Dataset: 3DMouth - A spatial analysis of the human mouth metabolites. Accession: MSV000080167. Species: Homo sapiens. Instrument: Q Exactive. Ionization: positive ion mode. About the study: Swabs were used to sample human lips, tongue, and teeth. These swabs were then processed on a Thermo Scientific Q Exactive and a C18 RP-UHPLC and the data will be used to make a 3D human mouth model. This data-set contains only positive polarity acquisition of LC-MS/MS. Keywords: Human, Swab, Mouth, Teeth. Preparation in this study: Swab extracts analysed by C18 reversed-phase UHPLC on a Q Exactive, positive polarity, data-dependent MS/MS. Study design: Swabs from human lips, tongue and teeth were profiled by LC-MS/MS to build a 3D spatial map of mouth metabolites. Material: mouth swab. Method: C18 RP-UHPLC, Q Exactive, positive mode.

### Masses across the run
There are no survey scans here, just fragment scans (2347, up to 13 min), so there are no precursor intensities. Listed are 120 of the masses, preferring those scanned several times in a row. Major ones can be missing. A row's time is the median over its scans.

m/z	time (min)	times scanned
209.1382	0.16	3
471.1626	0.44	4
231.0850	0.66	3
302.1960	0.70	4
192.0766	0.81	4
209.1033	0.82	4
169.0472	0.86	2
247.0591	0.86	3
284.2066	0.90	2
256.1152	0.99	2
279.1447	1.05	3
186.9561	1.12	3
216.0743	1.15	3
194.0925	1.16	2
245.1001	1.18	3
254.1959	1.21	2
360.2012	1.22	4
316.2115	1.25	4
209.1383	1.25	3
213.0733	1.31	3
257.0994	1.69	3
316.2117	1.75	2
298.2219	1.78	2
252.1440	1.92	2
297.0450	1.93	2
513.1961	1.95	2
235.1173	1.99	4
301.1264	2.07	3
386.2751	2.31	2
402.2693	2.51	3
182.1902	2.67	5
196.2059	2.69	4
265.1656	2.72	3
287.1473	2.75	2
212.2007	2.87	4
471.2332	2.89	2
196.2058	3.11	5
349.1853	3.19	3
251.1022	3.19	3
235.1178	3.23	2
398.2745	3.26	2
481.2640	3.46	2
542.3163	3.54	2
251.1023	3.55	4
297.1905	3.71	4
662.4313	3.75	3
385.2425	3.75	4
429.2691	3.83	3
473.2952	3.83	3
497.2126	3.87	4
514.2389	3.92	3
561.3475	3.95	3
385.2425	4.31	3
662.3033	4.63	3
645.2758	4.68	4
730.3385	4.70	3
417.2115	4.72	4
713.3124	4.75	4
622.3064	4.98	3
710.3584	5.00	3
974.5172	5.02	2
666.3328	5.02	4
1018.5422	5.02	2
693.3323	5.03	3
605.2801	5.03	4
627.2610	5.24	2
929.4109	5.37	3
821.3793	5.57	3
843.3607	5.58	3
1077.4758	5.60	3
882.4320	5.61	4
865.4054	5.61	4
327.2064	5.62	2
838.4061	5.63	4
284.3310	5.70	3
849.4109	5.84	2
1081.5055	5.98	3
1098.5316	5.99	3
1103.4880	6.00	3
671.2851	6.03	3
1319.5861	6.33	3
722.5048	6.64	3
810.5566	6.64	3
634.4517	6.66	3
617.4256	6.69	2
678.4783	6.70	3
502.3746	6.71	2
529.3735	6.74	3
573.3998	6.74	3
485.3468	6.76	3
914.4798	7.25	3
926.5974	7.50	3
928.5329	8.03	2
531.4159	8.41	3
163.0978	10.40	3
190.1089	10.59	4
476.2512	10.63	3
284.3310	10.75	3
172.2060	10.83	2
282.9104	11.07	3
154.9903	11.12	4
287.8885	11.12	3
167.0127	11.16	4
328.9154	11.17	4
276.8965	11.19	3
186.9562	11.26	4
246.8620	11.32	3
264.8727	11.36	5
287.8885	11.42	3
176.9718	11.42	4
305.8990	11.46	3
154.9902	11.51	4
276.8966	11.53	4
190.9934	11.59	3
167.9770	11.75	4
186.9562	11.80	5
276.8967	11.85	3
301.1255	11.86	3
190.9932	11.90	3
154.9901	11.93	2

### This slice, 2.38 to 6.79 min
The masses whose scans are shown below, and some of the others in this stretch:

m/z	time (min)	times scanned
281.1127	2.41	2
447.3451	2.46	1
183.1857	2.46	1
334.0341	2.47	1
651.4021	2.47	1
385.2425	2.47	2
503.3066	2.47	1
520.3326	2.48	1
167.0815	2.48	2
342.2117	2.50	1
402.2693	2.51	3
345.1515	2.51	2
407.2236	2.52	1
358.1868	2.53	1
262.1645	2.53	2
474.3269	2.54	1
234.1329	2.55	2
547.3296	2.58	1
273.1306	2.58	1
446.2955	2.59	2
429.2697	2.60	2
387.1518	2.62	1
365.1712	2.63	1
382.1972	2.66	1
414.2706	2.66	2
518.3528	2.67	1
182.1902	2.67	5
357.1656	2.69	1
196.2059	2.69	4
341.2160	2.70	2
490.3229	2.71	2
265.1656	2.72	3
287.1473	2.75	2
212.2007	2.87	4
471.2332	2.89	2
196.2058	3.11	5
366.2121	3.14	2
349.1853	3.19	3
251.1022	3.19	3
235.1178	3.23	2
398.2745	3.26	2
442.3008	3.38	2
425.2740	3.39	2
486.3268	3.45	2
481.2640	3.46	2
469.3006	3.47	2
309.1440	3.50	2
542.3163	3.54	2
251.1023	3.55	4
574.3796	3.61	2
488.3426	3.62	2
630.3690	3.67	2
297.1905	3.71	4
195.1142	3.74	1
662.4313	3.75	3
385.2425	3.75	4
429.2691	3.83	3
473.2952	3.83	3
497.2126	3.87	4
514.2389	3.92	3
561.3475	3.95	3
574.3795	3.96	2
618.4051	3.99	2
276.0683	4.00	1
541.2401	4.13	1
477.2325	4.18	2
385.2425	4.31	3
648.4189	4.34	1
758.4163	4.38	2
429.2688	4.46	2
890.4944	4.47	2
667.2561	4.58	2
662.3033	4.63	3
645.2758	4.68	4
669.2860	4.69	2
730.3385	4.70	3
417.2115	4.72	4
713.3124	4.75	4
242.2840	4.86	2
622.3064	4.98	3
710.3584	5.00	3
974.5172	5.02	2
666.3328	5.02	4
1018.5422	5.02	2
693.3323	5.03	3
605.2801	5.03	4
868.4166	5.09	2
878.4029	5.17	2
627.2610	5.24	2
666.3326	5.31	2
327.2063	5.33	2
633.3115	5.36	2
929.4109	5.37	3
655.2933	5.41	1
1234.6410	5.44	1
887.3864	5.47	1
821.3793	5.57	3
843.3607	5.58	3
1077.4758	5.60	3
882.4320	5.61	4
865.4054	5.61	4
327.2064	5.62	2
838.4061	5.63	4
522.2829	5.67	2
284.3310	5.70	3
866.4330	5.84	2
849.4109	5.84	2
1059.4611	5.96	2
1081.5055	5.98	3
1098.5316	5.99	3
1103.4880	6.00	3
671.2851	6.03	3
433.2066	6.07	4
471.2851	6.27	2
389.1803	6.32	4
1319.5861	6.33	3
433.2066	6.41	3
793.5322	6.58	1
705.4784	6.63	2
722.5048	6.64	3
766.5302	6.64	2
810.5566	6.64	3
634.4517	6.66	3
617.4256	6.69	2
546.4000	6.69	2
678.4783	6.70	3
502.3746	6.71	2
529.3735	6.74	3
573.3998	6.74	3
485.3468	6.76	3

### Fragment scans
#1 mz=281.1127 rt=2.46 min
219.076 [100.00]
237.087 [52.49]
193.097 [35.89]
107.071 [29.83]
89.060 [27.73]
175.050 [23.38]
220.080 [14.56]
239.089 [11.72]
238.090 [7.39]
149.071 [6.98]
Low-mass fragments fit 107.071 C4H11O3+, 89.060 C4H9O2+. Ranked ion formulas (unconfirmed): C13H17N2O5+ 0.40.

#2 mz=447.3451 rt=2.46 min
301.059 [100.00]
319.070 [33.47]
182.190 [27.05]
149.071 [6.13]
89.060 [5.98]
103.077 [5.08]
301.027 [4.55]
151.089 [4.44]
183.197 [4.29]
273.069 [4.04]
Low-mass fragments fit 103.077 C5H11O2+, 89.060 C4H9O2+.

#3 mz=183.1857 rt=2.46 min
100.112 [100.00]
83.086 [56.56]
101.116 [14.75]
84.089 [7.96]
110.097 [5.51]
Ion C11H23N2+, likely [M+H]+ of C11H22N2; structure open. Estimated probability 0.85.
Assigned peaks:
110.097 C7H12N+ (C4H11N lost)
100.112 C6H14N+ (C5H9N lost)
83.086 C6H11+

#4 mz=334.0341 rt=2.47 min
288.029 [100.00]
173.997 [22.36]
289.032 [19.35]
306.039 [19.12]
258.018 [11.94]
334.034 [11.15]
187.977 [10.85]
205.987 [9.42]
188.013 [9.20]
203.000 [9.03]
Probably not a sample metabolite as such: iron adduct ion, FeC11H18O8+. Estimated probability 0.80.

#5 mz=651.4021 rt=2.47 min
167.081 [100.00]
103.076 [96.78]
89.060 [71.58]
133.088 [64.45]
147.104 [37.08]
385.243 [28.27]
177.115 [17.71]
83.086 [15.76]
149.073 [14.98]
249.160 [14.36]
Low-mass fragments fit 89.060 C4H9O2+, 83.086 C6H11+.

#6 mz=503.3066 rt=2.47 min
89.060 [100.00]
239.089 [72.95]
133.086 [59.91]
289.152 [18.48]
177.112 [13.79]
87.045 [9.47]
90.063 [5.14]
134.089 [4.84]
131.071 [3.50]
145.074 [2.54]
[M+H]+ of C22H46O12; best candidate, uncertain: undecaethylene glycol, OCCOCCOCCOCCOCCOCCOCCOCCOCCOCCOCCO. Estimated probability 0.61. Likely class: Organooxygen compounds.
Assigned peaks:
177.112 C8H17O4+
89.060 C4H9O2+
87.045 C4H7O2+
Possible structures for C22H46O12 [M+H]+ (probability):
undecaethylene glycol, OCCOCCOCCOCCOCCOCCOCCOCCOCCOCCOCCO 0.61
none of these 0.39

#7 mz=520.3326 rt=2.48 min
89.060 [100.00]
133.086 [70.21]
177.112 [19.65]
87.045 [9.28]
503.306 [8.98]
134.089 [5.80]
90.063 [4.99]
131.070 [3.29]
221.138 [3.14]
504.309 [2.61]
Comes out with scan 6, and the two masses fit one molecule, C22H46O12, as [M+H]+ there and [M+NH4]+ here. Neutral formula C22H46O12 ([M+NH4]+); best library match undecaethylene glycol, SMILES OCCOCCOCCOCCOCCOCCOCCOCCOCCOCCOCCO. Belongs to Organic oxygen compounds / Organooxygen compounds.
Assigned peaks:
503.306 C22H47O12+ (NH3 lost)
221.138 C10H21O5+
177.112 C8H17O4+
131.070 C6H11O3+
89.060 C4H9O2+
87.045 C4H7O2+

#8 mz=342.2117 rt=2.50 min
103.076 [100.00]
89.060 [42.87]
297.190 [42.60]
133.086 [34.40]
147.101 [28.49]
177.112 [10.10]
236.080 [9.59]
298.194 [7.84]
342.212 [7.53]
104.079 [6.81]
Tentatively COCCOCCOCCOCCOCCOCCOC=O or a related isomer (C14H28O8, [M+NH4]+). Estimated probability 0.51.
Assigned peaks:
342.212 C14H32NO8+ (precursor)
297.190 C13H29O7+ (CH3NO lost)
177.112 C8H17O4+
147.101 C7H15O3+
103.076 C5H11O2+
89.060 C4H9O2+
Possible structures for C14H28O8 [M+NH4]+ (probability):
COCCOCCOCCOCCOCCOCCOC=O 0.33
none of these 0.67

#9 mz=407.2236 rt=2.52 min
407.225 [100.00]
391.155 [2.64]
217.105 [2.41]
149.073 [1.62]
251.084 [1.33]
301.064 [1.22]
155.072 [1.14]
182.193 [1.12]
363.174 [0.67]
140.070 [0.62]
The ion is C17H36NaO9+. Another ion of the same compound would help confirm this.

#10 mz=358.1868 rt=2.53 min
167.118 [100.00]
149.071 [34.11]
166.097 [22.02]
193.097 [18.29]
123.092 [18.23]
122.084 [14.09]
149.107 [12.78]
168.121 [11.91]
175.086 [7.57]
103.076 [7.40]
Ion C18H24N5O3+, likely [M+H]+ of C18H23N5O3; structure open. Estimated probability 0.86.
Assigned peaks:
193.097 C10H13N2O2+
175.086 C10H11N2O+
167.118 C9H15N2O+
166.097 C8H12N3O+
149.107 C9H13N2+
149.071 C8H9N2O+
123.092 C7H11N2+
103.076 C5H11O2+

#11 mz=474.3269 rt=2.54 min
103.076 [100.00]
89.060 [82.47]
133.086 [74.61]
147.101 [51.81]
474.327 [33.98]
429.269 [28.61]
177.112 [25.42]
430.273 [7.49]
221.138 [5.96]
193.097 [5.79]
Ion C21H48NO10+, likely [M+NH4]+ of C21H44O10; structure open. Estimated probability 0.91. Likely class: Organooxygen compounds. A better scan would help confirm this.
Assigned peaks:
474.327 C21H48NO10+ (precursor)
429.269 C19H41O10+ (C2H7N lost)
221.138 C10H21O5+
177.112 C8H17O4+
147.101 C7H15O3+
103.076 C5H11O2+
89.060 C4H9O2+

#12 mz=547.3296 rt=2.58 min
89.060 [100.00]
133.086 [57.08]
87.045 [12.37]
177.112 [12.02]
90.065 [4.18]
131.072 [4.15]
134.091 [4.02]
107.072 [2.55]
[M+H]+ of C24H50O13, probably dodecaethylene glycol, OCCOCCOCCOCCOCCOCCOCCOCCOCCOCCOCCOCCO. Estimated probability 0.84. Likely class: Organooxygen compounds.
Assigned peaks:
177.112 C8H17O4+
131.072 C6H11O3+
89.060 C4H9O2+
87.045 C4H7O2+
Possible structures for C24H50O13 [M+H]+ (probability):
dodecaethylene glycol, OCCOCCOCCOCCOCCOCCOCCOCCOCCOCCOCCOCCO 0.84
none of these 0.16

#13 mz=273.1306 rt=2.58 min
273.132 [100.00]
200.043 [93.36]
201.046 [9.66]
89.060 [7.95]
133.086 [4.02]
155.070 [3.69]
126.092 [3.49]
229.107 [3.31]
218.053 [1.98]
Ion C12H18N4NaO2+, likely [M+Na]+ of C12H18N4O2; structure open. Another ion of the same compound would help confirm this. Estimated probability 0.88.
Assigned peaks:
273.132 C12H18N4NaO2+ (precursor)
200.043 C8H7N3NaO2+ (C4H11N lost)

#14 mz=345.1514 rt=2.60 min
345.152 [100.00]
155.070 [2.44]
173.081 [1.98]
Tentative composition C14H26NaO8+. A better scan would help confirm this. Estimated probability 0.80.

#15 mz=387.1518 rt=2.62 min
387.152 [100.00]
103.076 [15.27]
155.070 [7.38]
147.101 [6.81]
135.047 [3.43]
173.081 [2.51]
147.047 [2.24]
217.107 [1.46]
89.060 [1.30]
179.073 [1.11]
Tentative composition C18H24N2NaO6+. Another ion of the same compound would help confirm this. Estimated probability 0.86.
Assigned peaks:
387.152 C18H24N2NaO6+ (precursor)
147.101 C7H15O3+
103.076 C5H11O2+
89.060 C4H9O2+

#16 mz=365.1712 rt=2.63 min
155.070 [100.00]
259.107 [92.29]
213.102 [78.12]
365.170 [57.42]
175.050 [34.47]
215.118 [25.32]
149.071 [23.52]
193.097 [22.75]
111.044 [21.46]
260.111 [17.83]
Ion C18H25N2O6+, likely [M+H]+ of C18H24N2O6; structure open. Estimated probability 0.89.
Assigned peaks:
365.170 C18H25N2O6+ (precursor)
259.107 C14H15N2O3+
215.118 C13H15N2O+
213.102 C13H13N2O+
193.097 C10H13N2O2+
175.050 C9H7N2O2+
149.071 C8H9N2O+
111.044 C6H7O2+

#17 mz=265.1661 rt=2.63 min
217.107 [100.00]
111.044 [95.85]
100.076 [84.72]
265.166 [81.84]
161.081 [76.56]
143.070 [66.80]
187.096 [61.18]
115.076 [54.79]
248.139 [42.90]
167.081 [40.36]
Tentative composition C13H21N4O2+. Estimated probability 0.51.
Assigned peaks:
265.166 C13H21N4O2+ (precursor)
248.139 C13H18N3O2+ (NH3 lost)
167.081 C8H11N2O2+ (C5H10N2 lost)
115.076 C6H11O2+
111.044 C6H7O2+
100.076 C5H10NO+

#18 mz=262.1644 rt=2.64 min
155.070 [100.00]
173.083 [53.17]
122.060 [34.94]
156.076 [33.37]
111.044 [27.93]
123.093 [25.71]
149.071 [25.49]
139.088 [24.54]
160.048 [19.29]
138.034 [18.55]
Tentative composition C12H24NO5+. A better scan would help confirm this. Much of the strong signal is not assigned to this ion.

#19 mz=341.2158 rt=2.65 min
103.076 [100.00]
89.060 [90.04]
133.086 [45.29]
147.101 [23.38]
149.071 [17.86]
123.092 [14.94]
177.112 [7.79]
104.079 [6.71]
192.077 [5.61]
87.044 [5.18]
Tentatively COCCOCCOCCOCCOCCOCCOCCO or a related isomer (C15H32O8, [M+H]+). Estimated probability 0.52. Likely class: Organooxygen compounds.
Assigned peaks:
177.112 C8H17O4+
147.101 C7H15O3+
103.076 C5H11O2+
89.060 C4H9O2+
87.044 C4H7O2+
Possible structures for C15H32O8 [M+H]+ (probability):
COCCOCCOCCOCCOCCOCCOCCO 0.40
none of these 0.60

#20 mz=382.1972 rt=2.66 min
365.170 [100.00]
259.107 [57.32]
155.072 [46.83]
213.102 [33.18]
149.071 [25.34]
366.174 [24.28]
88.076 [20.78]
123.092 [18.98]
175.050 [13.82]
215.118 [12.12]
Appears at about the same time as scan 16, and together they fit one molecule, C18H24N2O6, as [M+H]+ there and [M+NH4]+ here. Going by this scan only: Neutral losses: NH3 to 365.170. Ranked ion formulas (unconfirmed): C18H28N3O6+ 0.77. Under C18H28N3O6+: fragments: 365.170 C18H25N2O6+, 215.118 C13H15N2O+, 175.050 C9H7N2O2+, 149.071 C8H9N2O+, 123.092 C7H11N2+, 88.076 C4H10NO+.

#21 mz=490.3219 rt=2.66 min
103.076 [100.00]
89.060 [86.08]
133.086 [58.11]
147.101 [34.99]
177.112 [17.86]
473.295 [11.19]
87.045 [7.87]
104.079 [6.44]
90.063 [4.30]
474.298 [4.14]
[M+NH4]+ of C21H44O11, probably COCCOCCOCCOCCOCCOCCOCCOCCOCCOCCO. Estimated probability 0.75. Likely class: Organooxygen compounds.
Assigned peaks:
473.295 C21H45O11+ (NH3 lost)
177.112 C8H17O4+
147.101 C7H15O3+
103.076 C5H11O2+
89.060 C4H9O2+
87.045 C4H7O2+
Possible structures for C21H44O11 [M+NH4]+ (probability):
COCCOCCOCCOCCOCCOCCOCCOCCOCCOCCO 0.75
none of these 0.25

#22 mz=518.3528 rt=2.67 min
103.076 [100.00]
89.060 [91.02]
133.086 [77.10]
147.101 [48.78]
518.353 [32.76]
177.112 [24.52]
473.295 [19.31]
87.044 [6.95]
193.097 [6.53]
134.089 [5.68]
Neutral losses: C2H7N to 473.295. Low-mass fragments fit 89.060 C4H9O2+, 87.044 C4H7O2+.

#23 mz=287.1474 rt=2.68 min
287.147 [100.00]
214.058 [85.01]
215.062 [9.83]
Tentative composition C13H20N4NaO2+. Another ion of the same compound would help confirm this. Estimated probability 0.73.
Assigned peaks:
287.147 C13H20N4NaO2+ (precursor)
214.058 C9H9N3NaO2+ (C4H11N lost)

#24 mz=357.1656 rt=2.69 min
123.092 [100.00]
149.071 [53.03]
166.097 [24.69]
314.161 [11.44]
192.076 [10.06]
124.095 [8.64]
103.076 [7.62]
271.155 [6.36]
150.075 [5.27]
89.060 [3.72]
Tentative composition C17H21N6O3+. Estimated probability 0.53.
Assigned peaks:
314.161 C16H20N5O2+ (HNCO lost)
271.155 C15H19N4O+ (C2H2N2O2 lost)
192.076 C9H10N3O2+
166.097 C8H12N3O+
149.071 C8H9N2O+
123.092 C7H11N2+
103.076 C5H11O2+

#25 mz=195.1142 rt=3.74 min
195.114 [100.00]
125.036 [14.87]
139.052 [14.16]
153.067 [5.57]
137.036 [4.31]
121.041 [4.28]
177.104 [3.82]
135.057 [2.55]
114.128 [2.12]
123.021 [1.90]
Tentatively Octylphosphonic acid, CCCCCCCCP(=O)(O)O or a related isomer (C8H19O3P, [M+H]+). Estimated probability 0.63. Likely class: Organic phosphonic acids and derivatives.
Assigned peaks:
195.114 C8H20O3P+ (precursor)
153.067 C5H14O3P+ (C3H6 lost)
139.052 C4H12O3P+ (C4H8 lost)
137.036 C4H10O3P+ (C4H10 lost)
125.036 C3H10O3P+ (C5H10 lost)
123.021 C3H8O3P+ (C5H12 lost)
Possible structures for C8H19O3P [M+H]+ (probability):
Octylphosphonic acid, CCCCCCCCP(=O)(O)O 0.42
none of these 0.58

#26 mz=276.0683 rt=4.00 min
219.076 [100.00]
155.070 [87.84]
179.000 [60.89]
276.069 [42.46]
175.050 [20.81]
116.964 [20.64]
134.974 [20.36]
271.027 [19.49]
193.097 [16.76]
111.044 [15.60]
No annotation.

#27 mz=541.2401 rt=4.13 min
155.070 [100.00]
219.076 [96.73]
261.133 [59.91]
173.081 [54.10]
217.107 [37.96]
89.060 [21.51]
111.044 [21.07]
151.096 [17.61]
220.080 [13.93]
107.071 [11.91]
Low-mass fragments fit 107.071 C4H11O3+, 89.060 C4H9O2+.

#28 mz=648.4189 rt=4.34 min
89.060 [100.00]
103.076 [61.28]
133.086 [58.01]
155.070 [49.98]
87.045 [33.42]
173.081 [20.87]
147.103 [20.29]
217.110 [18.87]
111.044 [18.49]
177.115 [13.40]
Low-mass fragments fit 89.060 C4H9O2+, 87.045 C4H7O2+.

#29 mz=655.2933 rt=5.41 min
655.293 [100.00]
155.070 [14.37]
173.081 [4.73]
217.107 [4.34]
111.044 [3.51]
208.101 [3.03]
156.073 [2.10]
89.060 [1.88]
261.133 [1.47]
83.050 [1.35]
Ion C30H48NaO14+, likely [M+Na]+ of C30H48O14; structure open. Another ion of the same compound would help confirm this. Estimated probability 0.87.
Assigned peaks:
655.293 C30H48NaO14+ (precursor)
111.044 C6H7O2+
89.060 C4H9O2+
83.050 C5H7O+

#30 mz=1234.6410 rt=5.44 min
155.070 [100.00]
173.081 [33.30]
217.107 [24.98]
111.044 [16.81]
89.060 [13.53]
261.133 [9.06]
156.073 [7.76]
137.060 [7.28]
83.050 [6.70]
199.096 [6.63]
Tentative composition C56H100NO28+. Another ion of the same compound would help confirm this. Estimated probability 0.54.
Assigned peaks:
261.133 C12H21O6+
217.107 C10H17O5+
199.096 C10H15O4+
137.060 C8H9O2+
111.044 C6H7O2+
89.060 C4H9O2+
83.050 C5H7O+

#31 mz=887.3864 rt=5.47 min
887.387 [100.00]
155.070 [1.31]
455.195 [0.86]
Tentative composition C40H64NaO20+. A better scan would help confirm this. Estimated probability 0.70.
Assigned peaks:
887.387 C40H64NaO20+ (precursor)
455.195 C22H31O10+

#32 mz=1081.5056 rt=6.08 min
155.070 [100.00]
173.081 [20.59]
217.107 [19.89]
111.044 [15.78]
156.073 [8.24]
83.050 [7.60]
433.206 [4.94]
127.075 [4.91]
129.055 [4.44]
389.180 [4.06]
Tentative composition C50H81O25+. Estimated probability 0.56.
Assigned peaks:
433.206 C20H33O10+
389.180 C18H29O9+
217.107 C10H17O5+
129.055 C6H9O3+
127.075 C7H11O2+
111.044 C6H7O2+
83.050 C5H7O+

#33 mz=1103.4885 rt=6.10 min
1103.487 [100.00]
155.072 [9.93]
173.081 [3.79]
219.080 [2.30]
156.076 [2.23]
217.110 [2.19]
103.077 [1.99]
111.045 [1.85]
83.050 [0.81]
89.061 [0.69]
Tentative composition C52H79O25+. A better scan would help confirm this.

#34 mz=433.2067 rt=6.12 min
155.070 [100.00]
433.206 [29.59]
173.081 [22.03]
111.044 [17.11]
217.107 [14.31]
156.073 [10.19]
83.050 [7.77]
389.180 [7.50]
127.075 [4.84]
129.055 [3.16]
[M+H]+ of C20H32O10; best candidate, uncertain: 1,4,7,14,17,20-hexaoxacyclohexacosane-8,13,21,26-tetrone, O=C1CCCCC(=O)OCCOCCOC(=O)CCCCC(=O)OCCOCCO1. Estimated probability 0.67. Likely class: Carboxylic acids and derivatives.
Assigned peaks:
433.206 C20H33O10+ (precursor)
389.180 C18H29O9+ (C2H4O lost)
217.107 C10H17O5+
127.075 C7H11O2+
111.044 C6H7O2+
83.050 C5H7O+
Possible structures for C20H32O10 [M+H]+ (probability):
1,4,7,14,17,20-hexaoxacyclohexacosane-8,13,21,26-tetrone, O=C1CCCCC(=O)OCCOCCOC(=O)CCCCC(=O)OCCOCCO1 0.67
none of these 0.33

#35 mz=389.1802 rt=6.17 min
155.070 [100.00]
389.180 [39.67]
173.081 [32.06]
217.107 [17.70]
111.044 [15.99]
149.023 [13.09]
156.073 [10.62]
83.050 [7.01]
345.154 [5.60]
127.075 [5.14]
[M+H]+ of C18H28O9; best candidate, uncertain: 1,4,7,14,17-pentaoxacyclotricosane-8,13,18,23-tetrone, O=C1CCCCC(=O)OCCOC(=O)CCCCC(=O)OCCOCCO1. Estimated probability 0.65.
Assigned peaks:
389.180 C18H29O9+ (precursor)
345.154 C16H25O8+ (C2H4O lost)
217.107 C10H17O5+
149.023 C8H5O3+
127.075 C7H11O2+
111.044 C6H7O2+
83.050 C5H7O+
Possible structures for C18H28O9 [M+H]+ (probability):
1,4,7,14,17-pentaoxacyclotricosane-8,13,18,23-tetrone, O=C1CCCCC(=O)OCCOC(=O)CCCCC(=O)OCCOCCO1 0.65
none of these 0.35

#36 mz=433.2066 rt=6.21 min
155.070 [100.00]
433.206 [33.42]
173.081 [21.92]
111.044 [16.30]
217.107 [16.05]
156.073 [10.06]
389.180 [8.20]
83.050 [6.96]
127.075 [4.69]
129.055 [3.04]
[M+H]+ of C20H32O10; best candidate, uncertain: 1,4,7,14,17,20-hexaoxacyclohexacosane-8,13,21,26-tetrone, O=C1CCCCC(=O)OCCOCCOC(=O)CCCCC(=O)OCCOCCO1. Estimated probability 0.67. Likely class: Carboxylic acids and derivatives.
Assigned peaks:
433.206 C20H33O10+ (precursor)
389.180 C18H29O9+ (C2H4O lost)
217.107 C10H17O5+
127.075 C7H11O2+
111.044 C6H7O2+
83.050 C5H7O+
Possible structures for C20H32O10 [M+H]+ (probability):
1,4,7,14,17,20-hexaoxacyclohexacosane-8,13,21,26-tetrone, O=C1CCCCC(=O)OCCOCCOC(=O)CCCCC(=O)OCCOCCO1 0.67
none of these 0.33

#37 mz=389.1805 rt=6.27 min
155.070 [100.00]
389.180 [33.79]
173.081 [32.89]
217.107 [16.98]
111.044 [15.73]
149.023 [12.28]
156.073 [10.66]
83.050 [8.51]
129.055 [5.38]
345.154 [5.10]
[M+H]+ of C18H28O9; best candidate, uncertain: 1,4,7,14,17-pentaoxacyclotricosane-8,13,18,23-tetrone, O=C1CCCCC(=O)OCCOC(=O)CCCCC(=O)OCCOCCO1. Estimated probability 0.65.
Assigned peaks:
389.180 C18H29O9+ (precursor)
345.154 C16H25O8+ (C2H4O lost)
217.107 C10H17O5+
149.023 C8H5O3+
129.055 C6H9O3+
111.044 C6H7O2+
83.050 C5H7O+
Possible structures for C18H28O9 [M+H]+ (probability):
1,4,7,14,17-pentaoxacyclotricosane-8,13,18,23-tetrone, O=C1CCCCC(=O)OCCOC(=O)CCCCC(=O)OCCOCCO1 0.65
none of these 0.35

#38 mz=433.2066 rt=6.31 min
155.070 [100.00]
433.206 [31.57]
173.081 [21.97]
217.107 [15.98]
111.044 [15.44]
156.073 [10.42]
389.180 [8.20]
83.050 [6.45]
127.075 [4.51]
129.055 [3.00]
[M+H]+ of C20H32O10; best candidate, uncertain: 1,4,7,14,17,20-hexaoxacyclohexacosane-8,13,21,26-tetrone, O=C1CCCCC(=O)OCCOCCOC(=O)CCCCC(=O)OCCOCCO1. Estimated probability 0.67. Likely class: Carboxylic acids and derivatives.
Assigned peaks:
433.206 C20H33O10+ (precursor)
389.180 C18H29O9+ (C2H4O lost)
217.107 C10H17O5+
127.075 C7H11O2+
111.044 C6H7O2+
83.050 C5H7O+
Possible structures for C20H32O10 [M+H]+ (probability):
1,4,7,14,17,20-hexaoxacyclohexacosane-8,13,21,26-tetrone, O=C1CCCCC(=O)OCCOCCOC(=O)CCCCC(=O)OCCOCCO1 0.67
none of these 0.33

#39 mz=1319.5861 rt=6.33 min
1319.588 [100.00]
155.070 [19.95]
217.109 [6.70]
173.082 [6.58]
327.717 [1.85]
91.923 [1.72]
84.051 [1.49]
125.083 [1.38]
Ion C60H96NaO30+, likely [2M+Na]+ of C30H48O15; structure open. Estimated probability 0.89. Likely class: Carboxylic acids and derivatives. Another ion of the same compound would help confirm this.
Assigned peaks:
1319.588 C60H96NaO30+ (precursor)
217.109 C10H17O5+

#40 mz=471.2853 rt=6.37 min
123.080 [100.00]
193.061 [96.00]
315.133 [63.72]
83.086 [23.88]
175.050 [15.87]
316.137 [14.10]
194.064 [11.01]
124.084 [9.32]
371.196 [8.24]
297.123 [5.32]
Tentative composition C27H39N2O5+. Estimated probability 0.52.
Assigned peaks:
371.196 C21H27N2O4+
315.133 C17H19N2O4+
297.123 C17H17N2O3+
193.061 C9H9N2O3+
175.050 C9H7N2O2+
123.080 C8H11O+
83.086 C6H11+

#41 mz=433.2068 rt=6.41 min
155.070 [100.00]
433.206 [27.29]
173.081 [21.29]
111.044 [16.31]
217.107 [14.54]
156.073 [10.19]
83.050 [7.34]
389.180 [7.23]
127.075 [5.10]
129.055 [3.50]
[M+H]+ of C20H32O10; best candidate, uncertain: 1,4,7,14,17,20-hexaoxacyclohexacosane-8,13,21,26-tetrone, O=C1CCCCC(=O)OCCOCCOC(=O)CCCCC(=O)OCCOCCO1. Estimated probability 0.67. Likely class: Carboxylic acids and derivatives.
Assigned peaks:
433.206 C20H33O10+ (precursor)
389.180 C18H29O9+ (C2H4O lost)
217.107 C10H17O5+
127.075 C7H11O2+
111.044 C6H7O2+
83.050 C5H7O+
Possible structures for C20H32O10 [M+H]+ (probability):
1,4,7,14,17,20-hexaoxacyclohexacosane-8,13,21,26-tetrone, O=C1CCCCC(=O)OCCOCCOC(=O)CCCCC(=O)OCCOCCO1 0.67
none of these 0.33

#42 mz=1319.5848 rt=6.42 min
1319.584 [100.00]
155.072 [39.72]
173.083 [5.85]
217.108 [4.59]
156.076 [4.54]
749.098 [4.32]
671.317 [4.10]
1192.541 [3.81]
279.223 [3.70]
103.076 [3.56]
The ion is C60H96NaO30+. Another ion of the same compound would help confirm this.

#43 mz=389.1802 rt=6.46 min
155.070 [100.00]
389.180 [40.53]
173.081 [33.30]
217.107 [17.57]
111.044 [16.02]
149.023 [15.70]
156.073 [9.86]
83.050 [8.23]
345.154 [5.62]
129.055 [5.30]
[M+H]+ of C18H28O9; best candidate, uncertain: 1,4,7,14,17-pentaoxacyclotricosane-8,13,18,23-tetrone, O=C1CCCCC(=O)OCCOC(=O)CCCCC(=O)OCCOCCO1. Estimated probability 0.65.
Assigned peaks:
389.180 C18H29O9+ (precursor)
345.154 C16H25O8+ (C2H4O lost)
217.107 C10H17O5+
149.023 C8H5O3+
129.055 C6H9O3+
111.044 C6H7O2+
83.050 C5H7O+
Possible structures for C18H28O9 [M+H]+ (probability):
1,4,7,14,17-pentaoxacyclotricosane-8,13,18,23-tetrone, O=C1CCCCC(=O)OCCOC(=O)CCCCC(=O)OCCOCCO1 0.65
none of these 0.35

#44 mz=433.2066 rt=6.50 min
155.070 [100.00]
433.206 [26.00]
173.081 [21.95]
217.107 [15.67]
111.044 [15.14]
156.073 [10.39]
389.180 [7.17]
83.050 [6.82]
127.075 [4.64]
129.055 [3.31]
[M+H]+ of C20H32O10; best candidate, uncertain: 1,4,7,14,17,20-hexaoxacyclohexacosane-8,13,21,26-tetrone, O=C1CCCCC(=O)OCCOCCOC(=O)CCCCC(=O)OCCOCCO1. Estimated probability 0.67. Likely class: Carboxylic acids and derivatives.
Assigned peaks:
433.206 C20H33O10+ (precursor)
389.180 C18H29O9+ (C2H4O lost)
217.107 C10H17O5+
127.075 C7H11O2+
111.044 C6H7O2+
83.050 C5H7O+
Possible structures for C20H32O10 [M+H]+ (probability):
1,4,7,14,17,20-hexaoxacyclohexacosane-8,13,21,26-tetrone, O=C1CCCCC(=O)OCCOCCOC(=O)CCCCC(=O)OCCOCCO1 0.67
none of these 0.33

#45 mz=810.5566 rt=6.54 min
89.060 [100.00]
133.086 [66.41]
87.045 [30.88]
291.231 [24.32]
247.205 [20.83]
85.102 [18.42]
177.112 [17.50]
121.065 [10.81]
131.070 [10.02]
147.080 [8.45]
Tentatively CCCCCCCCCc1ccc(OCCOCCOCCOCCOCCOCCOCCOCCOCCOCCOCCOCCOCCO)cc1 or a related isomer (C41H76O14, [M+NH4]+). Estimated probability 0.52. Likely class: Phenol ethers.
Assigned peaks:
291.231 C19H31O2+
247.205 C17H27O+
177.112 C8H17O4+
147.080 C10H11O+
131.070 C6H11O3+
121.065 C8H9O+
89.060 C4H9O2+
87.045 C4H7O2+
85.102 C6H13+
Possible structures for C41H76O14 [M+NH4]+ (probability):
CCCCCCCCCc1ccc(OCCOCCOCCOCCOCCOCCOCCOCCOCCOCCOCCOCCOCCO)cc1 0.23
CCCCCCC(C)(C)c1ccc(OCCOCCOCCOCCOCCOCCOCCOCCOCCOCCOCCOCCOCCO)cc1 0.05
CCC(C)CCC(CC)c1ccc(OCCOCCOCCOCCOCCOCCOCCOCCOCCOCCOCCOCCOCCO)cc1 0.05
CCCCCC(C)(CC)c1ccc(OCCOCCOCCOCCOCCOCCOCCOCCOCCOCCOCCOCCOCCO)cc1 0.03
none of these 0.64

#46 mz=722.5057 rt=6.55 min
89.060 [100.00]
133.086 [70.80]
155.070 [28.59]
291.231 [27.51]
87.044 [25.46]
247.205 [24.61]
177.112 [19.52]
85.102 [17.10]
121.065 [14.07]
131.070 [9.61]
Tentatively CCCCCCCCCc1ccc(OCCOCCOCCOCCOCCOCCOCCOCCOCCOCCOCCO)cc1 or a related isomer (C37H68O12, [M+NH4]+). Estimated probability 0.52. Likely class: Phenol ethers.
Assigned peaks:
291.231 C19H31O2+
247.205 C17H27O+
177.112 C8H17O4+
131.070 C6H11O3+
121.065 C8H9O+
89.060 C4H9O2+
87.044 C4H7O2+
85.102 C6H13+
Possible structures for C37H68O12 [M+NH4]+ (probability):
CCCCCCCCCc1ccc(OCCOCCOCCOCCOCCOCCOCCOCCOCCOCCOCCO)cc1 0.34
CCCCCCC(C)(C)c1ccc(OCCOCCOCCOCCOCCOCCOCCOCCOCCOCCOCCO)cc1 0.09
CCC(C)CCC(CC)c1ccc(OCCOCCOCCOCCOCCOCCOCCOCCOCCOCCOCCO)cc1 0.04
none of these 0.53

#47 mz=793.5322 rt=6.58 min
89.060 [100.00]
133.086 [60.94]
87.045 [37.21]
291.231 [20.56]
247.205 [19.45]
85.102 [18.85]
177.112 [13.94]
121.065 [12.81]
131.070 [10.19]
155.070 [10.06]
Elutes with scan 45, and the two masses fit one molecule, C41H76O14, as [M+NH4]+ there and [M+H]+ here. Tentatively CCCCCCCCCc1ccc(OCCOCCOCCOCCOCCOCCOCCOCCOCCOCCOCCOCCOCCO)cc1 or a related isomer (C41H76O14, [M+H]+). Estimated probability 0.52. Likely class: Phenol ethers.
Assigned peaks:
291.231 C19H31O2+
247.205 C17H27O+
177.112 C8H17O4+
131.070 C6H11O3+
121.065 C8H9O+
89.060 C4H9O2+
87.045 C4H7O2+
85.102 C6H13+
Possible structures for C41H76O14 [M+H]+ (probability):
CCCCCCCCCc1ccc(OCCOCCOCCOCCOCCOCCOCCOCCOCCOCCOCCOCCOCCO)cc1 0.31
CCC(C)CCC(CC)c1ccc(OCCOCCOCCOCCOCCOCCOCCOCCOCCOCCOCCOCCOCCO)cc1 0.05
CCCCCCC(C)(C)c1ccc(OCCOCCOCCOCCOCCOCCOCCOCCOCCOCCOCCOCCOCCO)cc1 0.03
none of these 0.61

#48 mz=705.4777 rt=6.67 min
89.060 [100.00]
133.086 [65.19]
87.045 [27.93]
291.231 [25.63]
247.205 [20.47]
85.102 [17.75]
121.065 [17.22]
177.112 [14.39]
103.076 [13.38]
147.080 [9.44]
Appears at about the same time as scan 46, and the two masses fit one molecule, C37H68O12, as [M+NH4]+ there and [M+H]+ here. Tentatively CCCCCCCCCc1ccc(OCCOCCOCCOCCOCCOCCOCCOCCOCCOCCOCCO)cc1 or a related isomer (C37H68O12, [M+H]+). Estimated probability 0.52. Likely class: Phenol ethers.
Assigned peaks:
291.231 C19H31O2+
247.205 C17H27O+
177.112 C8H17O4+
147.080 C10H11O+
121.065 C8H9O+
103.076 C5H11O2+
89.060 C4H9O2+
87.045 C4H7O2+
85.102 C6H13+
Possible structures for C37H68O12 [M+H]+ (probability):
CCCCCCCCCc1ccc(OCCOCCOCCOCCOCCOCCOCCOCCOCCOCCOCCO)cc1 0.38
CCCCCCC(C)(C)c1ccc(OCCOCCOCCOCCOCCOCCOCCOCCOCCOCCOCCO)cc1 0.04
CCC(C)CCC(CC)c1ccc(OCCOCCOCCOCCOCCOCCOCCOCCOCCOCCOCCO)cc1 0.03
none of these 0.55

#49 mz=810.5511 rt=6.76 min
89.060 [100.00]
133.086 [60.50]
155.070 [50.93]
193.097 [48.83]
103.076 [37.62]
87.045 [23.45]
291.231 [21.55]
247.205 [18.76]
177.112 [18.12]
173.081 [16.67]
Tentatively CCCCCCCCCc1ccc(OCCOCCOCCOCCOCCOCCOCCOCCOCCOCCOCCOCCOCCO)cc1 or a related isomer (C41H76O14, [M+NH4]+). Estimated probability 0.51.
Assigned peaks:
291.231 C19H31O2+
247.205 C17H27O+
177.112 C8H17O4+
103.076 C5H11O2+
89.060 C4H9O2+
87.045 C4H7O2+
Possible structures for C41H76O14 [M+NH4]+ (probability):
CCCCCCCCCc1ccc(OCCOCCOCCOCCOCCOCCOCCOCCOCCOCCOCCOCCOCCO)cc1 0.10
CCCCCCC(C)(C)c1ccc(OCCOCCOCCOCCOCCOCCOCCOCCOCCOCCOCCOCCOCCO)cc1 0.03
none of these 0.87

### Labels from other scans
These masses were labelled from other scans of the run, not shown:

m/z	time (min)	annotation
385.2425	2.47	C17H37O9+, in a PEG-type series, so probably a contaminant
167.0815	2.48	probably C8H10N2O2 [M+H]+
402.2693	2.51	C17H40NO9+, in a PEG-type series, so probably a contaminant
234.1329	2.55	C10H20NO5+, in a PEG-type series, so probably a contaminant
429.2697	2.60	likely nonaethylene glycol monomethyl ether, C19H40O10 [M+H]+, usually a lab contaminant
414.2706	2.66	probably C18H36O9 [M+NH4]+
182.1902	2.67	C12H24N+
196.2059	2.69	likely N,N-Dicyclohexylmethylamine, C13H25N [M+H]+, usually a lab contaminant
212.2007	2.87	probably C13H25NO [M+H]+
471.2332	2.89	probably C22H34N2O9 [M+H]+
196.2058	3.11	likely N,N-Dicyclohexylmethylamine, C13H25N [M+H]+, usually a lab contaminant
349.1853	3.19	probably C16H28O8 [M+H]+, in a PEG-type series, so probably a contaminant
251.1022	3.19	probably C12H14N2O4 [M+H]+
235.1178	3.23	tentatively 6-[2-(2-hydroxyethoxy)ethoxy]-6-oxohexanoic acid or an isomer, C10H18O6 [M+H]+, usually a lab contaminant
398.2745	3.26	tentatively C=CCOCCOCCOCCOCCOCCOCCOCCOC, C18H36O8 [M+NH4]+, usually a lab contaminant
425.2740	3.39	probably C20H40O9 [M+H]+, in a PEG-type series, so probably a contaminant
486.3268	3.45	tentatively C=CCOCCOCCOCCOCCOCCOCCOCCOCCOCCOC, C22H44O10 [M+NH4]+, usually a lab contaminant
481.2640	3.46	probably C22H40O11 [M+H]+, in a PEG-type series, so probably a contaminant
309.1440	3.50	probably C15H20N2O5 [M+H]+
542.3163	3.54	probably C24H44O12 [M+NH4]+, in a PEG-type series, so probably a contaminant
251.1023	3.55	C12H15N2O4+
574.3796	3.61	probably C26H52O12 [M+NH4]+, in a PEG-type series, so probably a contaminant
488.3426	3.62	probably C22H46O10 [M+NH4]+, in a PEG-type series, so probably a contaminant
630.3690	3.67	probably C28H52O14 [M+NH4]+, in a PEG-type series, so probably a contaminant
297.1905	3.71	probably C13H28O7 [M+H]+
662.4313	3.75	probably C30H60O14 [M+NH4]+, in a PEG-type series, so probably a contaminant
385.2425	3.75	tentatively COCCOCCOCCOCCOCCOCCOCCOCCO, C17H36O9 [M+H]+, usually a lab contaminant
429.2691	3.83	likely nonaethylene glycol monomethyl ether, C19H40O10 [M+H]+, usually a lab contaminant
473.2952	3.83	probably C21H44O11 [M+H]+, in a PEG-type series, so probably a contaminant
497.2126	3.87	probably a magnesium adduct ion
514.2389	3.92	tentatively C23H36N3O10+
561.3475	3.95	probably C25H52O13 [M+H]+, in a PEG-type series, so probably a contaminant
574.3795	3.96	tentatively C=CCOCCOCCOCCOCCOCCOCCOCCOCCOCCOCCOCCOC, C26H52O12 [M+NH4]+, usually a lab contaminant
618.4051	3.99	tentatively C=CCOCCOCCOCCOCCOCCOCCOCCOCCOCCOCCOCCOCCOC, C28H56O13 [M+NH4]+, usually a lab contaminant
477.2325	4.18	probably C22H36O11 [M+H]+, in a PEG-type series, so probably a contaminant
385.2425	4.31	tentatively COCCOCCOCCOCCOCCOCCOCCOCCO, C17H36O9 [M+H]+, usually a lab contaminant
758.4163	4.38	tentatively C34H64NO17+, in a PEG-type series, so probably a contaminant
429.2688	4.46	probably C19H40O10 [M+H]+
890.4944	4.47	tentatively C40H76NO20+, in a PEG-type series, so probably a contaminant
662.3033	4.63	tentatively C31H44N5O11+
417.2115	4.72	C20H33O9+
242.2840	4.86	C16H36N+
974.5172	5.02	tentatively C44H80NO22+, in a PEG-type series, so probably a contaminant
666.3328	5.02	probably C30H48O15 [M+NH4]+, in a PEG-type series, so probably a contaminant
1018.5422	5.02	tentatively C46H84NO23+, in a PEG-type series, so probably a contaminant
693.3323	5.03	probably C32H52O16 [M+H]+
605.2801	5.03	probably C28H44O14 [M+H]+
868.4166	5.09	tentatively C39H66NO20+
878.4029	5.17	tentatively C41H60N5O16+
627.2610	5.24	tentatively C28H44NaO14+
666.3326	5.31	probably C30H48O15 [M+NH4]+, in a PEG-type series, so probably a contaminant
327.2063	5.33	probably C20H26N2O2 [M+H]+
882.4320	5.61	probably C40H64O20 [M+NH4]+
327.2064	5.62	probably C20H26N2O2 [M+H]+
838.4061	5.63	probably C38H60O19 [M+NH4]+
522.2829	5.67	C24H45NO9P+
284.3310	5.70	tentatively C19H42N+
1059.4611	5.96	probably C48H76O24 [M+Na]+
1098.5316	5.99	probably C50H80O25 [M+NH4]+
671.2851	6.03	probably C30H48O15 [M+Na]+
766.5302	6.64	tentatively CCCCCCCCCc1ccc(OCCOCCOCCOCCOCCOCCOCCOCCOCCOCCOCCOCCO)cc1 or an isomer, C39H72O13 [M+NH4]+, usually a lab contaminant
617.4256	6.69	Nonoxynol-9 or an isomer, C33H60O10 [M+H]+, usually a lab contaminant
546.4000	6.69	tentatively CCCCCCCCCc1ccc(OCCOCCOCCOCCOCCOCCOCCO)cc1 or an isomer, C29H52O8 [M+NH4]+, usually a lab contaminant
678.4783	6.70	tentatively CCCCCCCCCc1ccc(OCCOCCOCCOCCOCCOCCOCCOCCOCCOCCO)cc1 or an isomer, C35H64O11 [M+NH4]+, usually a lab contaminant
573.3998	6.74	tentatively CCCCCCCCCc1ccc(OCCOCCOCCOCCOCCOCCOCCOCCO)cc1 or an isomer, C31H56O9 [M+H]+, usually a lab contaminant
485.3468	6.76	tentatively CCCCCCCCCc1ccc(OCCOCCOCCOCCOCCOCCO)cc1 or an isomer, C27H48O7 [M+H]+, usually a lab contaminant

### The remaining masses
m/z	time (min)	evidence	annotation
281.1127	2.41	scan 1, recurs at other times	unknown (perhaps background, or a peak's tail)
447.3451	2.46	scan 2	unknown
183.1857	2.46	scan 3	probably C11H22N2 [M+H]+
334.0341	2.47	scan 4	probably an iron adduct ion
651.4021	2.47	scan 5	unknown
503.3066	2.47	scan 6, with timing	probably [M+H]+ of the molecule that gives 520.3326 (putatively undecaethylene glycol), usually a lab contaminant
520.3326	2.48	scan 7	putatively undecaethylene glycol, C22H46O12 [M+NH4]+, usually a lab contaminant
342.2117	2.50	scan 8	tentatively COCCOCCOCCOCCOCCOCCOC=O or an isomer, C14H28O8 [M+NH4]+, usually a lab contaminant
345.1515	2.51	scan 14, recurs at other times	tentatively C14H26NaO8+ (perhaps background, or a peak's tail)
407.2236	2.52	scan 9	probably C17H36NaO9+
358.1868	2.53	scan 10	probably C18H23N5O3 [M+H]+
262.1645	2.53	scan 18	tentatively C12H24NO5+ (the spectrum may be mixed)
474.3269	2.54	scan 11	probably C21H44O10 [M+NH4]+, in a PEG-type series, so probably a contaminant
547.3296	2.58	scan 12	likely dodecaethylene glycol, C24H50O13 [M+H]+, usually a lab contaminant
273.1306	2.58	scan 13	probably C12H18N4O2 [M+Na]+
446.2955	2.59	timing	probably [M+NH4]+ of the molecule that gives 429.2697 (likely nonaethylene glycol monomethyl ether), usually a lab contaminant
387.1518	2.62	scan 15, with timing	probably [M+Na]+ of the molecule that gives 365.1712 (C18H24N2O6)
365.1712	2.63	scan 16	probably C18H24N2O6 [M+H]+
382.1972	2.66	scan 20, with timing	probably [M+NH4]+ of the molecule that gives 365.1712 (C18H24N2O6)
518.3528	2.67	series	likely a PEG-type polymer or detergent, one of a series 44.026 Da apart in neutral mass
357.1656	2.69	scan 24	tentatively C17H21N6O3+
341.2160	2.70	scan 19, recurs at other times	tentatively COCCOCCOCCOCCOCCOCCOCCO or an isomer, C15H32O8 [M+H]+, usually a lab contaminant (perhaps background, or a peak's tail)
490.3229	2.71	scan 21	likely COCCOCCOCCOCCOCCOCCOCCOCCOCCOCCO, C21H44O11 [M+NH4]+, usually a lab contaminant
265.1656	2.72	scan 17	tentatively C13H21N4O2+
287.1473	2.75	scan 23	tentatively C13H20N4NaO2+
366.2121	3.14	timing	probably [M+NH4]+ of the molecule that gives 349.1853 (C16H28O8), in a PEG-type series, so probably a contaminant
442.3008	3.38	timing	probably [M+NH4]+ of the molecule that gives 425.2740 (C20H40O9), in a PEG-type series, so probably a contaminant
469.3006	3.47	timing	probably [M+H]+ of the molecule that gives 486.3268 (tentatively C=CCOCCOCCOCCOCCOCCOCCOCCOCCOCCOC), usually a lab contaminant
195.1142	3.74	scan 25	tentatively Octylphosphonic acid or an isomer, C8H19O3P [M+H]+, usually a lab contaminant
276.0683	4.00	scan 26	unknown
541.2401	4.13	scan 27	unknown
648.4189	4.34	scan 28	unknown
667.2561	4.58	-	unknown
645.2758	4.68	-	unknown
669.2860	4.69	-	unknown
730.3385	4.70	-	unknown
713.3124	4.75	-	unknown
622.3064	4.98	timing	probably [M+NH4]+ of the molecule that gives 605.2801 (C28H44O14)
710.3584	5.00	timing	probably [M+NH4]+ of the molecule that gives 693.3323 (C32H52O16)
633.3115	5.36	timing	probably [M+H]+ of the molecule that gives 655.2933 (C30H48O14)
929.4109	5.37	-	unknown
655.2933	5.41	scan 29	probably C30H48O14 [M+Na]+
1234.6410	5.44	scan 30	tentatively C56H100NO28+, in a PEG-type series, so probably a contaminant
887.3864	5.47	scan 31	tentatively C40H64NaO20+
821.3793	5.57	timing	probably [M+H]+ of the molecule that gives 838.4061 (C38H60O19)
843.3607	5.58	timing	probably [M+Na]+ of the molecule that gives 838.4061 (C38H60O19)
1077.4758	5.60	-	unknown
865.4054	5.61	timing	probably [M+H]+ of the molecule that gives 882.4320 (C40H64O20)
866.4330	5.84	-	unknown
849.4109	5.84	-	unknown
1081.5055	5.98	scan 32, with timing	probably [M+H]+ of the molecule that gives 1098.5316 (C50H80O25)
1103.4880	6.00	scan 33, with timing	tentatively C52H79O25+, though it may just be [M+Na]+ of the molecule that gives 1098.5316 (C50H80O25)
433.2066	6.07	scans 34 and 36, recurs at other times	tentatively 1,4,7,14,17,20-hexaoxacyclohexacosane-8,13,21,26-tetrone, C20H32O10 [M+H]+, usually a lab contaminant (perhaps background, or a peak's tail)
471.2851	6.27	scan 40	tentatively C27H39N2O5+
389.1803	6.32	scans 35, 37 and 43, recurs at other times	tentatively 1,4,7,14,17-pentaoxacyclotricosane-8,13,18,23-tetrone, C18H28O9 [M+H]+, usually a lab contaminant (perhaps background, or a peak's tail)
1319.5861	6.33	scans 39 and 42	probably C30H48O15 [2M+Na]+
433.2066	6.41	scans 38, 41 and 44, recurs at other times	tentatively 1,4,7,14,17,20-hexaoxacyclohexacosane-8,13,21,26-tetrone, C20H32O10 [M+H]+, usually a lab contaminant (perhaps background, or a peak's tail)
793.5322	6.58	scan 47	tentatively CCCCCCCCCc1ccc(OCCOCCOCCOCCOCCOCCOCCOCCOCCOCCOCCOCCOCCO)cc1 or an isomer, C41H76O14 [M+H]+, usually a lab contaminant
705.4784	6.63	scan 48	tentatively CCCCCCCCCc1ccc(OCCOCCOCCOCCOCCOCCOCCOCCOCCOCCOCCO)cc1 or an isomer, C37H68O12 [M+H]+, usually a lab contaminant
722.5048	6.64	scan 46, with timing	probably [M+NH4]+ of the molecule that gives 705.4784 (C37H68O12), usually a lab contaminant
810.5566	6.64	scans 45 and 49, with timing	probably [M+NH4]+ of the molecule that gives 793.5322 (C41H76O14), usually a lab contaminant
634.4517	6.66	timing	probably [M+NH4]+ of the molecule that gives 617.4256 (Nonoxynol-9 or an isomer), usually a lab contaminant
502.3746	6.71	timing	probably [M+NH4]+ of the molecule that gives 485.3468 (tentatively CCCCCCCCCc1ccc(OCCOCCOCCOCCOCCOCCO)cc1 or an isomer), usually a lab contaminant
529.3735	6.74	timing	probably [M+H]+ of the molecule that gives 546.4000 (tentatively CCCCCCCCCc1ccc(OCCOCCOCCOCCOCCOCCOCCO)cc1 or an isomer), usually a lab contaminant

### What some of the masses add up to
- At 2.48 min, 2 masses probably come from one molecule, putatively undecaethylene glycol (C22H46O12), usually a lab contaminant: 520.3326 [M+NH4]+ and 503.3066 [M+H]+.
- At 2.60 min, 2 masses probably come from one molecule, likely nonaethylene glycol monomethyl ether (C19H40O10), usually a lab contaminant: 429.2697 [M+H]+ and 446.2955 [M+NH4]+.
- At 2.63 min, 3 masses probably come from one molecule, C18H24N2O6: 365.1712 [M+H]+, 387.1518 [M+Na]+ and 382.1972 [M+NH4]+.
- At 3.19 min, 2 masses probably come from one molecule, C16H28O8, in a PEG-type series, so probably a contaminant: 349.1853 [M+H]+ and 366.2121 [M+NH4]+.
- At 3.39 min, 2 masses probably come from one molecule, C20H40O9, in a PEG-type series, so probably a contaminant: 425.2740 [M+H]+ and 442.3008 [M+NH4]+.
- At 3.45 min, 2 masses probably come from one molecule, tentatively C=CCOCCOCCOCCOCCOCCOCCOCCOCCOCCOC (C22H44O10), usually a lab contaminant: 486.3268 [M+NH4]+ and 469.3006 [M+H]+.
- At 5.03 min, 2 masses probably come from one molecule, C32H52O16: 693.3323 [M+H]+ and 710.3584 [M+NH4]+.
- At 5.03 min, 2 masses probably come from one molecule, C28H44O14: 605.2801 [M+H]+ and 622.3064 [M+NH4]+.
- At 5.41 min, 2 masses probably come from one molecule, C30H48O14: 655.2933 [M+Na]+ and 633.3115 [M+H]+.
- At 5.61 min, 2 masses probably come from one molecule, C40H64O20: 882.4320 [M+NH4]+ and 865.4054 [M+H]+.
- At 5.63 min, 3 masses probably come from one molecule, C38H60O19: 838.4061 [M+NH4]+, 821.3793 [M+H]+ and 843.3607 [M+Na]+.
- At 5.99 min, 2 masses probably come from one molecule, C50H80O25: 1098.5316 [M+NH4]+ and 1081.5055 [M+H]+.
- At 6.58 min, 2 masses probably come from one molecule, tentatively CCCCCCCCCc1ccc(OCCOCCOCCOCCOCCOCCOCCOCCOCCOCCOCCOCCOCCO)cc1 or an isomer (C41H76O14), usually a lab contaminant: 793.5322 [M+H]+ and 810.5566 [M+NH4]+.
- At 6.63 min, 2 masses probably come from one molecule, tentatively CCCCCCCCCc1ccc(OCCOCCOCCOCCOCCOCCOCCOCCOCCOCCOCCO)cc1 or an isomer (C37H68O12), usually a lab contaminant: 705.4784 [M+H]+ and 722.5048 [M+NH4]+.
- At 6.69 min, 2 masses probably come from one molecule, Nonoxynol-9 or an isomer (C33H60O10), usually a lab contaminant: 617.4256 [M+H]+ and 634.4517 [M+NH4]+.
- At 6.69 min, 2 masses probably come from one molecule, tentatively CCCCCCCCCc1ccc(OCCOCCOCCOCCOCCOCCOCCO)cc1 or an isomer (C29H52O8), usually a lab contaminant: 546.4000 [M+NH4]+ and 529.3735 [M+H]+.
- At 6.76 min, 2 masses probably come from one molecule, tentatively CCCCCCCCCc1ccc(OCCOCCOCCOCCOCCOCCO)cc1 or an isomer (C27H48O7), usually a lab contaminant: 485.3468 [M+H]+ and 502.3746 [M+NH4]+.